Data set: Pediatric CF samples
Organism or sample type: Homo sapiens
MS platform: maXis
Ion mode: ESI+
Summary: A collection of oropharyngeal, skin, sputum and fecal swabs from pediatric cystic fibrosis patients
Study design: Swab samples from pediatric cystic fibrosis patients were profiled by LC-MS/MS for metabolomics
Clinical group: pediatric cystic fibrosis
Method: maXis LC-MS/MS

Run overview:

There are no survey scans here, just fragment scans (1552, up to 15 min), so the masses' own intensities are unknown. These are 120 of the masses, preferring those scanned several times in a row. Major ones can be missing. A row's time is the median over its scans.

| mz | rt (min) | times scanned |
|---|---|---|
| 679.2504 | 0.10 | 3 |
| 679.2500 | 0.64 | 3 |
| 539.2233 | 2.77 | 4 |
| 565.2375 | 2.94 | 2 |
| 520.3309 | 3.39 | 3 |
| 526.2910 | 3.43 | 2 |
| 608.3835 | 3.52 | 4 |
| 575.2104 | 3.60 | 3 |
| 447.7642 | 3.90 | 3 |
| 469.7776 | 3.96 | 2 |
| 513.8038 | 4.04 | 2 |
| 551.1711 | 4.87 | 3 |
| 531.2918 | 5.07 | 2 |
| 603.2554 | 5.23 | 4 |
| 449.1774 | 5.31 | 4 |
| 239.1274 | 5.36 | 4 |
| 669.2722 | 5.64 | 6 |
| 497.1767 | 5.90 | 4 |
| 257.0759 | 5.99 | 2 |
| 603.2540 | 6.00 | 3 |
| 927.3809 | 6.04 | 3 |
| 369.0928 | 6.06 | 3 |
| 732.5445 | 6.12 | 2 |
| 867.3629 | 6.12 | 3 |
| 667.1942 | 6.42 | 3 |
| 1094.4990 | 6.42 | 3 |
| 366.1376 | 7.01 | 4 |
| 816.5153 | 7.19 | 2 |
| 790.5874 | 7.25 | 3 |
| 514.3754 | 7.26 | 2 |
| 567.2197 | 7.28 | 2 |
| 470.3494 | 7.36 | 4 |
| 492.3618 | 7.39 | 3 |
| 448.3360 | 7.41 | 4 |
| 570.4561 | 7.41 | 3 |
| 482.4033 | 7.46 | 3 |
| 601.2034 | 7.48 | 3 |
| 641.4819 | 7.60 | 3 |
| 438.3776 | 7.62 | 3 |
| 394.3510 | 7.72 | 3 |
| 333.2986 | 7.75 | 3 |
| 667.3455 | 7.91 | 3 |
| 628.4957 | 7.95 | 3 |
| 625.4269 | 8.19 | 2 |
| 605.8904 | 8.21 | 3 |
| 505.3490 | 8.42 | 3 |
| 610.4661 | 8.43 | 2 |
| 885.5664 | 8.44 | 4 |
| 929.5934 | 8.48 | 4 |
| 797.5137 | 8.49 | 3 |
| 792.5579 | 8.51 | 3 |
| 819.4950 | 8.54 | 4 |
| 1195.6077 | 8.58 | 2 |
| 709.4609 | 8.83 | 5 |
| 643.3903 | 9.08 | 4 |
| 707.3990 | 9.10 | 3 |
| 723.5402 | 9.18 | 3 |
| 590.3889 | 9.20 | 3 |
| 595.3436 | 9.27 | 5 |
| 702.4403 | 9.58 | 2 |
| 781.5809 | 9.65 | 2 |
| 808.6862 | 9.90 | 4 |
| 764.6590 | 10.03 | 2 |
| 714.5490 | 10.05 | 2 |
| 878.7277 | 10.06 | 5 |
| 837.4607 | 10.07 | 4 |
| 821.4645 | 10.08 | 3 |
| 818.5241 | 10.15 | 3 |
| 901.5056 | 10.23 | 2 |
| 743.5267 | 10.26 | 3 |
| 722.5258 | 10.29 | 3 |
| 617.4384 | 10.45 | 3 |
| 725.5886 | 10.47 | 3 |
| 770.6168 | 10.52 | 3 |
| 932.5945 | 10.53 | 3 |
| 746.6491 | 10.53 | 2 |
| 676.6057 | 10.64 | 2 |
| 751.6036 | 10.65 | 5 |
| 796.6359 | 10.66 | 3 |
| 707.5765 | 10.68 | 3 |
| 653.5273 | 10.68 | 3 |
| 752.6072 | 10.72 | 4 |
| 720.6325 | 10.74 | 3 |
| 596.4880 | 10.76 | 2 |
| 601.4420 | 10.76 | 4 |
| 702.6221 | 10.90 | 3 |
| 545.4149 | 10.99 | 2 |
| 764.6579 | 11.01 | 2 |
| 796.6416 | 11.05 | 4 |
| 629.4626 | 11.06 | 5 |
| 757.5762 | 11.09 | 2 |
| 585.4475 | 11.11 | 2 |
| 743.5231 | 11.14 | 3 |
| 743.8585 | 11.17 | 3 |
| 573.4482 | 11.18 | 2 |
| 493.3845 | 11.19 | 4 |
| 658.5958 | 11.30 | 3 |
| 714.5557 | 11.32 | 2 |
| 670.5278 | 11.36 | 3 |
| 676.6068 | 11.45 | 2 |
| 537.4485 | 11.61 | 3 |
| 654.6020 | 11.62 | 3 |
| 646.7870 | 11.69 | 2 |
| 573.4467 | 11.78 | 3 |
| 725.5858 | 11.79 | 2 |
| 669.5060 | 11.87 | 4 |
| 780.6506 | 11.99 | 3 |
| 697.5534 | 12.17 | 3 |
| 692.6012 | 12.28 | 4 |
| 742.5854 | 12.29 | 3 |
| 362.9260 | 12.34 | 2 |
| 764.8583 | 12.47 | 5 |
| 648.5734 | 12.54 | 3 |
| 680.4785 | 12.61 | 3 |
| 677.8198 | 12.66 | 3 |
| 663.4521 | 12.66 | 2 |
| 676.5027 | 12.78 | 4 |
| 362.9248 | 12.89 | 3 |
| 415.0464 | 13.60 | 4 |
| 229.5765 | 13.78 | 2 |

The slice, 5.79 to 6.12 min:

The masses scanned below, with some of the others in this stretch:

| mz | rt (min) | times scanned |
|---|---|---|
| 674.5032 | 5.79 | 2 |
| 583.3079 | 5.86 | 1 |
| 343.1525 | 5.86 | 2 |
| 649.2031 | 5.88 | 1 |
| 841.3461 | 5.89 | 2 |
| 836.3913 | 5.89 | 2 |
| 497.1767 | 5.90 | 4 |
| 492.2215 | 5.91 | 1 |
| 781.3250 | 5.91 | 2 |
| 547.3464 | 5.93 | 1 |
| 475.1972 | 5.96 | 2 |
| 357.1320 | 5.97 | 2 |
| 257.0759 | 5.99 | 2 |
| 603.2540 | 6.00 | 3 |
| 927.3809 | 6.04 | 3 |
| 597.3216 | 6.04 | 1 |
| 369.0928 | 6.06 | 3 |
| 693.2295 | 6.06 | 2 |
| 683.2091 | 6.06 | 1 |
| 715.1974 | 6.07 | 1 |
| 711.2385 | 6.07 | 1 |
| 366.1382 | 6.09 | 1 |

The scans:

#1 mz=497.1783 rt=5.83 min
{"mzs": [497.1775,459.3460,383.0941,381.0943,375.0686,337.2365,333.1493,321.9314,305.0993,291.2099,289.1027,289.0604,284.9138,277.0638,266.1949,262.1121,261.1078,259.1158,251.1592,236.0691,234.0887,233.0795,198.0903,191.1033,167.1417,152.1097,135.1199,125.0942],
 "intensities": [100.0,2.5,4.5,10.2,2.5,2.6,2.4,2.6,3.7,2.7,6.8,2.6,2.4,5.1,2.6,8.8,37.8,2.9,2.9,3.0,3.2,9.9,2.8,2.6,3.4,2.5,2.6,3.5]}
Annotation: Tentative composition C25H30NaO9+. A better scan would help confirm this. Confidence 0.80.
Peak formulas, by exact mass:
- m/z 125.0942 C6H14NaO+
- m/z 167.1417 C11H19O+
- m/z 191.1033 C10H16NaO2+
- m/z 233.0795 C13H13O4+
- m/z 261.1078 C13H18NaO4+
- m/z 289.1027 C14H18NaO5+
- m/z 291.2099 C22H27+
- m/z 305.0993 C14H18NaO6+
- m/z 381.0943 C19H18NaO7+
- m/z 497.1775 C25H30NaO9+ (precursor)

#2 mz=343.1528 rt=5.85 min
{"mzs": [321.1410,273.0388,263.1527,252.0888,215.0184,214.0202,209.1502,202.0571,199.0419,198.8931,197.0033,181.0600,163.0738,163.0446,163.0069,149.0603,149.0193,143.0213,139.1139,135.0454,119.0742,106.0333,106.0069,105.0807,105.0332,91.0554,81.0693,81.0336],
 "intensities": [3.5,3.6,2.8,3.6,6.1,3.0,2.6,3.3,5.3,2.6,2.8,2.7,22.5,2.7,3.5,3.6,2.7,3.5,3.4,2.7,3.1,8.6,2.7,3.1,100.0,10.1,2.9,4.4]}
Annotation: Likely Di(propylene glycol) dibenzoate, CC(COCC(C)OC(=O)c1ccccc1)OC(=O)c1ccccc1 or a close isomer (C20H22O5, [M+H]+). Confidence 0.74.
Candidates for C20H22O5 [M+H]+, with the chance of each:
- Di(propylene glycol) dibenzoate, CC(COCC(C)OC(=O)c1ccccc1)OC(=O)c1ccccc1 (0.36)
- 2-(2-benzoyloxypropoxy)propyl benzoate, CC(COC(=O)c1ccccc1)OCC(C)OC(=O)c1ccccc1 (0.24)
- 3-(2-benzoyloxypropoxy)propyl benzoate, CC(COCCCOC(=O)c1ccccc1)OC(=O)c1ccccc1 (0.08)
- not listed (0.32)
Peak formulas, by exact mass:
- m/z 81.0336 C5H5O+
- m/z 105.0332 C7H5O+

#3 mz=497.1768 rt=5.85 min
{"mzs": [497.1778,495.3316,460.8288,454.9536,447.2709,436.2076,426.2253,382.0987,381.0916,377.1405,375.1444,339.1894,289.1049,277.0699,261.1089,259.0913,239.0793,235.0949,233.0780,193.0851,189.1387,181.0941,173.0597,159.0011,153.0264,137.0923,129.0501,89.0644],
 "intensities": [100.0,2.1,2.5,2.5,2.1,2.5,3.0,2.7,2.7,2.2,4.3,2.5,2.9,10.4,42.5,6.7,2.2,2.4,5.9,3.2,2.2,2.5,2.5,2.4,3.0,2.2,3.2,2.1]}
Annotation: Tentative composition C25H30NaO9+. Confidence 0.83.
Peak formulas, by exact mass:
- m/z 137.0923 C7H14NaO+
- m/z 173.0597 C11H9O2+
- m/z 193.0851 C11H13O3+
- m/z 233.0780 C11H14NaO4+
- m/z 235.0949 C13H15O4+
- m/z 261.1089 C13H18NaO4+
- m/z 277.0699 C14H13O6+
- m/z 375.1444 C20H23O7+
- m/z 381.0916 C19H18NaO7+
- m/z 497.1778 C25H30NaO9+ (precursor)

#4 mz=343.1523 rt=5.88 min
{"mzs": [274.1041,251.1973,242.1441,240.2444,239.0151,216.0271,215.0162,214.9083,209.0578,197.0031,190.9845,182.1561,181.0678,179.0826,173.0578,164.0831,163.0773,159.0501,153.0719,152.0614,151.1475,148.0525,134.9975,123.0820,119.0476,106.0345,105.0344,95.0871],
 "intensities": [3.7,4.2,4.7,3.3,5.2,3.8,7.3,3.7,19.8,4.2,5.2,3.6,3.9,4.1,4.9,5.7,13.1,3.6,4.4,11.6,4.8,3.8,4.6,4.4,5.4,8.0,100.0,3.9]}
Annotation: Tentative composition C20H23O5+.

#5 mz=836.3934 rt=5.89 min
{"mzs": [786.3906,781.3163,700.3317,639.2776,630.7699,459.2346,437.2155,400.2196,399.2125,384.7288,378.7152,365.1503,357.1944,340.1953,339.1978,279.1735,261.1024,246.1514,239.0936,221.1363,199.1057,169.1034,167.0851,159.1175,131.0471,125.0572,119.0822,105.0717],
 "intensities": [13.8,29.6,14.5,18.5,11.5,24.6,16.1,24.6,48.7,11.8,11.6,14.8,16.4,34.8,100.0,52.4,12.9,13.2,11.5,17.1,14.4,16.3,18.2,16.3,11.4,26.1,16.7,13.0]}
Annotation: Tentative composition C38H62NO19+. Another ion of the same compound would help confirm this.

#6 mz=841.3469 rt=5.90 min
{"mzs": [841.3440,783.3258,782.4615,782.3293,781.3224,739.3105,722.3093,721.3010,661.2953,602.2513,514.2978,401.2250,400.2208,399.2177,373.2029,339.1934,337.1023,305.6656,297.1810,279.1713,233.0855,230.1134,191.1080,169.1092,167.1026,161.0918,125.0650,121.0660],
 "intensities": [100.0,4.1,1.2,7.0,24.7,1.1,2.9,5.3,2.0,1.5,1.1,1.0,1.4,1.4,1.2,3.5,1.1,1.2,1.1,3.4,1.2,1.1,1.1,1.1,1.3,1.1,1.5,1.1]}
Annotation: Tentative composition C38H58NaO19+. A better scan would help confirm this. Confidence 0.79.
Peak formulas, by exact mass:
- m/z 279.1713 C18H24NaO+
- m/z 297.1810 C18H26NaO2+
- m/z 337.1023 C18H18NaO5+
- m/z 401.2250 C31H29+
- m/z 739.3105 C34H52NaO16+
- m/z 781.3224 C36H54NaO17+ (loss of C2H4O2)
- m/z 841.3440 C38H58NaO19+ (precursor)

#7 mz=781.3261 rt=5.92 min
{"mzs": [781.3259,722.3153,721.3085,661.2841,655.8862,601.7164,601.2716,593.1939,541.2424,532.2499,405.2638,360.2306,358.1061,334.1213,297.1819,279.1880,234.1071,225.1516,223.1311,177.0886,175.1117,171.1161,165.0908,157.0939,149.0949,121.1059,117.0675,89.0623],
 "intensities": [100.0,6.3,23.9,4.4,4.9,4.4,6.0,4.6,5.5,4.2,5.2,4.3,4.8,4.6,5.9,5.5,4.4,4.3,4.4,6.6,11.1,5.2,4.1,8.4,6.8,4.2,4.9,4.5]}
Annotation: Tentative composition C36H54NaO17+. A better scan would help confirm this.

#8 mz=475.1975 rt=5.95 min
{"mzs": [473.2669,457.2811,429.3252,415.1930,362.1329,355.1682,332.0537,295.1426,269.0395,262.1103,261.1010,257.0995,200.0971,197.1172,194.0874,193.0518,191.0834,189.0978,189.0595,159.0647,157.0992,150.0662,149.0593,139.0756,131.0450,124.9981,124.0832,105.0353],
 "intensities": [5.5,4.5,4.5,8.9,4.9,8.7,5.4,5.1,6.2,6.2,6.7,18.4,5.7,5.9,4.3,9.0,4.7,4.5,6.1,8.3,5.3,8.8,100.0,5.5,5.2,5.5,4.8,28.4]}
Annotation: Tentative composition C26H27N4O5+. A better scan would help confirm this. Confidence 0.80.
Peak formulas, by exact mass:
- m/z 124.9981 C4HN2O3+
- m/z 131.0450 C4H7N2O3+
- m/z 139.0756 C8H11O2+
- m/z 149.0593 C9H9O2+
- m/z 150.0662 C7H8N3O+
- m/z 159.0647 C7H11O4+
- m/z 189.0978 C6H13N4O3+
- m/z 197.1172 C11H17O3+
- m/z 257.0995 C10H15N3O5+•
- m/z 261.1010 C17H13N2O+
- m/z 295.1426 C18H19N2O2+
- m/z 332.0537 C19H10NO5+

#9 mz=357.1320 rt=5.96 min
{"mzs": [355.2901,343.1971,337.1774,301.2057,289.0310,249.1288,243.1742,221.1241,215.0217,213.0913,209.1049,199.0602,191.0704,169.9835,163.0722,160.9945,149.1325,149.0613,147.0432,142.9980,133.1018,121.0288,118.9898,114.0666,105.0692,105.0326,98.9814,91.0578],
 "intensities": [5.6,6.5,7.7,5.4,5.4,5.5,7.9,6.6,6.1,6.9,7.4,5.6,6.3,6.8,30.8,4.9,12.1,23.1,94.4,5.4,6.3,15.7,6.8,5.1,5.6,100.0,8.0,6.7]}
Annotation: Likely formula C20H20O6 ([M+H]+, ion C20H21O6+). Confidence 0.78.
Peak formulas, by exact mass:
- m/z 105.0326 C7H5O+
- m/z 105.0692 C8H9+
- m/z 121.0288 C7H5O2+
- m/z 133.1018 C10H13+
- m/z 142.9980 C5H3O5+
- m/z 147.0432 C9H7O2+
- m/z 191.0704 C11H11O3+
- m/z 199.0602 C9H11O5+
- m/z 213.0913 C14H13O2+

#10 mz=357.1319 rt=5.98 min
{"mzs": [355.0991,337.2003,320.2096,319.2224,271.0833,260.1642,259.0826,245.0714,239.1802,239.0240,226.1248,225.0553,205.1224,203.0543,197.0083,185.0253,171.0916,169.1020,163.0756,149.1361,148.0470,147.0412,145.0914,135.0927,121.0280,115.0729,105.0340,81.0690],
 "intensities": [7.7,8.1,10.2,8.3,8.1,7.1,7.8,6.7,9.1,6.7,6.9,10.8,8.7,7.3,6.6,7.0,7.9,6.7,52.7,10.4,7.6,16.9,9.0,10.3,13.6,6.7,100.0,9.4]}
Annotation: Likely formula C20H20O6 ([M+H]+, ion C20H21O6+). Confidence 0.78.
Peak formulas, by exact mass:
- m/z 81.0690 C6H9+
- m/z 105.0340 C7H5O+
- m/z 121.0280 C7H5O2+
- m/z 163.0756 C10H11O2+
- m/z 197.0083 C8H5O6+
- m/z 203.0543 C8H11O6+
- m/z 205.1224 C13H17O2+

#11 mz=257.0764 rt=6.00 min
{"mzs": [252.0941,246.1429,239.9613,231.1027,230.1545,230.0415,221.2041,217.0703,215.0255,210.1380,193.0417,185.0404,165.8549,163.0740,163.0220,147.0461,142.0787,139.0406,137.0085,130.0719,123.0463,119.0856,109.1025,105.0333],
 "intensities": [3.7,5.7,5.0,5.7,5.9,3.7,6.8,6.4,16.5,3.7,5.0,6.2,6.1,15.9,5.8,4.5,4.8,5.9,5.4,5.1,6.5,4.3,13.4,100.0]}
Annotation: Candidate ion formulas, none certain: C10H13N2O6+, score 0.12. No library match.

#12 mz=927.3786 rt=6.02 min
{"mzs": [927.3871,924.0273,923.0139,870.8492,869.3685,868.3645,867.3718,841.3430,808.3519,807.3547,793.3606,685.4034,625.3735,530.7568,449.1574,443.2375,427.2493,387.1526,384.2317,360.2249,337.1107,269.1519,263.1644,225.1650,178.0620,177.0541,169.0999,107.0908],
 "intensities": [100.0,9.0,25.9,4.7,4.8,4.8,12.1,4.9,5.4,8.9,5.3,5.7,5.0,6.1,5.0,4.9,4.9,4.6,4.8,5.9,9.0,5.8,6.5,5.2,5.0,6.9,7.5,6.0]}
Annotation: Fragments with one fitting formula: 169.0999 C13H13+. No confident formula. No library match.

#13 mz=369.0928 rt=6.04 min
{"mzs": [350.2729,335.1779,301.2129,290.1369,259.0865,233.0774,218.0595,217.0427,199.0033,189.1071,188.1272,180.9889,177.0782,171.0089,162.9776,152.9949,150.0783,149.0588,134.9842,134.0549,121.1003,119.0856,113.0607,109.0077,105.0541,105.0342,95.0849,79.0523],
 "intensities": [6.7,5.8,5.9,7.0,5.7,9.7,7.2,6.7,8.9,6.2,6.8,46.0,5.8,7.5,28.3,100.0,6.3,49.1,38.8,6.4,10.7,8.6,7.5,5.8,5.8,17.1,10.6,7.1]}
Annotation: Tentative composition C18H18NaO7+. A better scan would help confirm this. Confidence 0.82.
Peak formulas, by exact mass:
- m/z 95.0849 C7H11+
- m/z 105.0342 C7H5O+
- m/z 105.0541 C4H9O3+
- m/z 119.0856 C9H11+
- m/z 121.1003 C9H13+
- m/z 149.0588 C9H9O2+
- m/z 233.0774 C11H14NaO4+

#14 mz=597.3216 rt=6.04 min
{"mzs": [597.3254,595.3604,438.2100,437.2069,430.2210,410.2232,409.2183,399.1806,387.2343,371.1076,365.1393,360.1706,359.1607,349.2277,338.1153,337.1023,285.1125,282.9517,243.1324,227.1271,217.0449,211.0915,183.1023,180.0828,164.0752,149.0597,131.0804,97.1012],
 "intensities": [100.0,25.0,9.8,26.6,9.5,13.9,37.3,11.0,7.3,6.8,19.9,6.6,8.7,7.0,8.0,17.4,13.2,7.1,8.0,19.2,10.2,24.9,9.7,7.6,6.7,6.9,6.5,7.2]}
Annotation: Ion formula C29H50NaO11+; adduct and structure open. A better scan would help confirm this.

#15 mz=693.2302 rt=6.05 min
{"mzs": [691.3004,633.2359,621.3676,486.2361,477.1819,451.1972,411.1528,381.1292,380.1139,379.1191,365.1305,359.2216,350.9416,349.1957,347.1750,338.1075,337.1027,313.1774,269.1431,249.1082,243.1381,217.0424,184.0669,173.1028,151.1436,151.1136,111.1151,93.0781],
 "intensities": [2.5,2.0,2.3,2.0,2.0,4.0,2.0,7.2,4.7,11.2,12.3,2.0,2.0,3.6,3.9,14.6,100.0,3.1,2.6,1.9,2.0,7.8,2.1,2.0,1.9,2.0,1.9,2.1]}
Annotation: Tentative composition C31H42NaO16+. A better scan would help confirm this. Confidence 0.73.
Peak formulas, by exact mass:
- m/z 337.1027 C18H18NaO5+
- m/z 379.1191 C13H24NaO11+
- m/z 381.1292 C20H22NaO6+

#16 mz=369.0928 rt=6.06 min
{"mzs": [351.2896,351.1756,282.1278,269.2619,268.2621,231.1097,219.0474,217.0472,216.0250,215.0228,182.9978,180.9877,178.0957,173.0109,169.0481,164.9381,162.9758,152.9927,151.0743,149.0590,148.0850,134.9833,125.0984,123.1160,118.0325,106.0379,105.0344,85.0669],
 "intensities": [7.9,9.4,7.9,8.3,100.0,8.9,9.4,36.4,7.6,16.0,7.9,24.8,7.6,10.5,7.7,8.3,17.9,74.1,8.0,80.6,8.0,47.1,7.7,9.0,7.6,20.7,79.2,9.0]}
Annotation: Tentative composition C18H18NaO7+. A better scan would help confirm this. Some main peaks are unassigned, so the spectrum may be mixed.

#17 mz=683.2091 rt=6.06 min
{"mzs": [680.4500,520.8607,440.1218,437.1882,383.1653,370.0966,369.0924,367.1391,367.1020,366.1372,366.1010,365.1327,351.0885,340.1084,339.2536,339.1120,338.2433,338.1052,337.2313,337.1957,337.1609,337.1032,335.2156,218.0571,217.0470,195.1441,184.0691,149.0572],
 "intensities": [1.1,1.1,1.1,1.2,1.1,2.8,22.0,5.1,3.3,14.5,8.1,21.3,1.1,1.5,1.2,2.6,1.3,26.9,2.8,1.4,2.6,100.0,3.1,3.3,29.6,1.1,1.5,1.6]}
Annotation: Candidate ion formulas, none certain: C24H40N2NaO19+, score 0.08. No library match.

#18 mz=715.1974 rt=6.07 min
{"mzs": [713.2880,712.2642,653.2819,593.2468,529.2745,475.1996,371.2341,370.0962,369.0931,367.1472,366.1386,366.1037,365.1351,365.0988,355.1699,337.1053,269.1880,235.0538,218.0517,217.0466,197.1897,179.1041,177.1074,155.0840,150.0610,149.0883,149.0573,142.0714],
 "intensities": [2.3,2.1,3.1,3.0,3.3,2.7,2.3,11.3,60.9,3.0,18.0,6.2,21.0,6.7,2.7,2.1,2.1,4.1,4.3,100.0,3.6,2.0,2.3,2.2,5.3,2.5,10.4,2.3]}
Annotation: Tentative composition C36H36NaO14+. A better scan would help confirm this. Confidence 0.77.
Peak formulas, by exact mass:
- m/z 149.0573 C7H10NaO2+
- m/z 217.0466 C10H10NaO4+
- m/z 365.0988 C19H18NaO6+
- m/z 365.1351 C20H22NaO5+
- m/z 369.0931 C18H18NaO7+

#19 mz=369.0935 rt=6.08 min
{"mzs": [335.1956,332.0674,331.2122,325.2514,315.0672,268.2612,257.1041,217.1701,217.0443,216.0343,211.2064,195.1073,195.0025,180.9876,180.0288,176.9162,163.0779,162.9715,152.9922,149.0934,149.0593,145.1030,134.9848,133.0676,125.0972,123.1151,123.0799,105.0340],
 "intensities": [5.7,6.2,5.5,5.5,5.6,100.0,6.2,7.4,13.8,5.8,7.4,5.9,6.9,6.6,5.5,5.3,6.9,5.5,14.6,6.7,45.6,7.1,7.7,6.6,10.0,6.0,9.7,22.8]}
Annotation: Tentative composition C18H18NaO7+. Some main peaks are unassigned, so the spectrum may be mixed.

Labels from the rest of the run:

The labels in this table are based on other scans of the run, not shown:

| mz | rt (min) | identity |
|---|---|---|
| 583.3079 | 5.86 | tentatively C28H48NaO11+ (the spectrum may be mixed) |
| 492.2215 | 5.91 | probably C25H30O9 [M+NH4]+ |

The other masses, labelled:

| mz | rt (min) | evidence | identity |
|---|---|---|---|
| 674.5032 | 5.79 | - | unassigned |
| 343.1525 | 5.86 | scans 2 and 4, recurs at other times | likely Di(propylene glycol) dibenzoate or an isomer, C20H22O5 [M+H]+, usually a lab contaminant (perhaps background, or a peak's tail) |
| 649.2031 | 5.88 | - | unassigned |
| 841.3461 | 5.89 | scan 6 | tentatively C38H58NaO19+ |
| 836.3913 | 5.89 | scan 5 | tentatively C38H62NO19+ |
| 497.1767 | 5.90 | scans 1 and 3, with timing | probably [M+Na]+ of the molecule that gives 492.2215 (C25H30O9) |
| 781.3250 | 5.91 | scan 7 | tentatively C36H54NaO17+ |
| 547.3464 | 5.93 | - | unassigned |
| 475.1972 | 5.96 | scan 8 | tentatively C26H27N4O5+ |
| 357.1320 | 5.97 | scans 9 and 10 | probably C20H20O6 [M+H]+ |
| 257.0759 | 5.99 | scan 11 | unassigned |
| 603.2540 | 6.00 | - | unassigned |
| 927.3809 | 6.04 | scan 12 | unassigned |
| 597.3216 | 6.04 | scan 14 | probably C29H50NaO11+ |
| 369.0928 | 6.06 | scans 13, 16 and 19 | tentatively C18H18NaO7+ |
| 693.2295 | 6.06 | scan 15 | tentatively C31H42NaO16+ |
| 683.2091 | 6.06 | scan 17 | unassigned |
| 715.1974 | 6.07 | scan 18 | tentatively C36H36NaO14+ |
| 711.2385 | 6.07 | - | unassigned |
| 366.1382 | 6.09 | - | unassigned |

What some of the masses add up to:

- At 5.91 min, 2 masses probably come from one molecule, C25H30O9: 492.2215 [M+NH4]+ and 497.1767 [M+Na]+.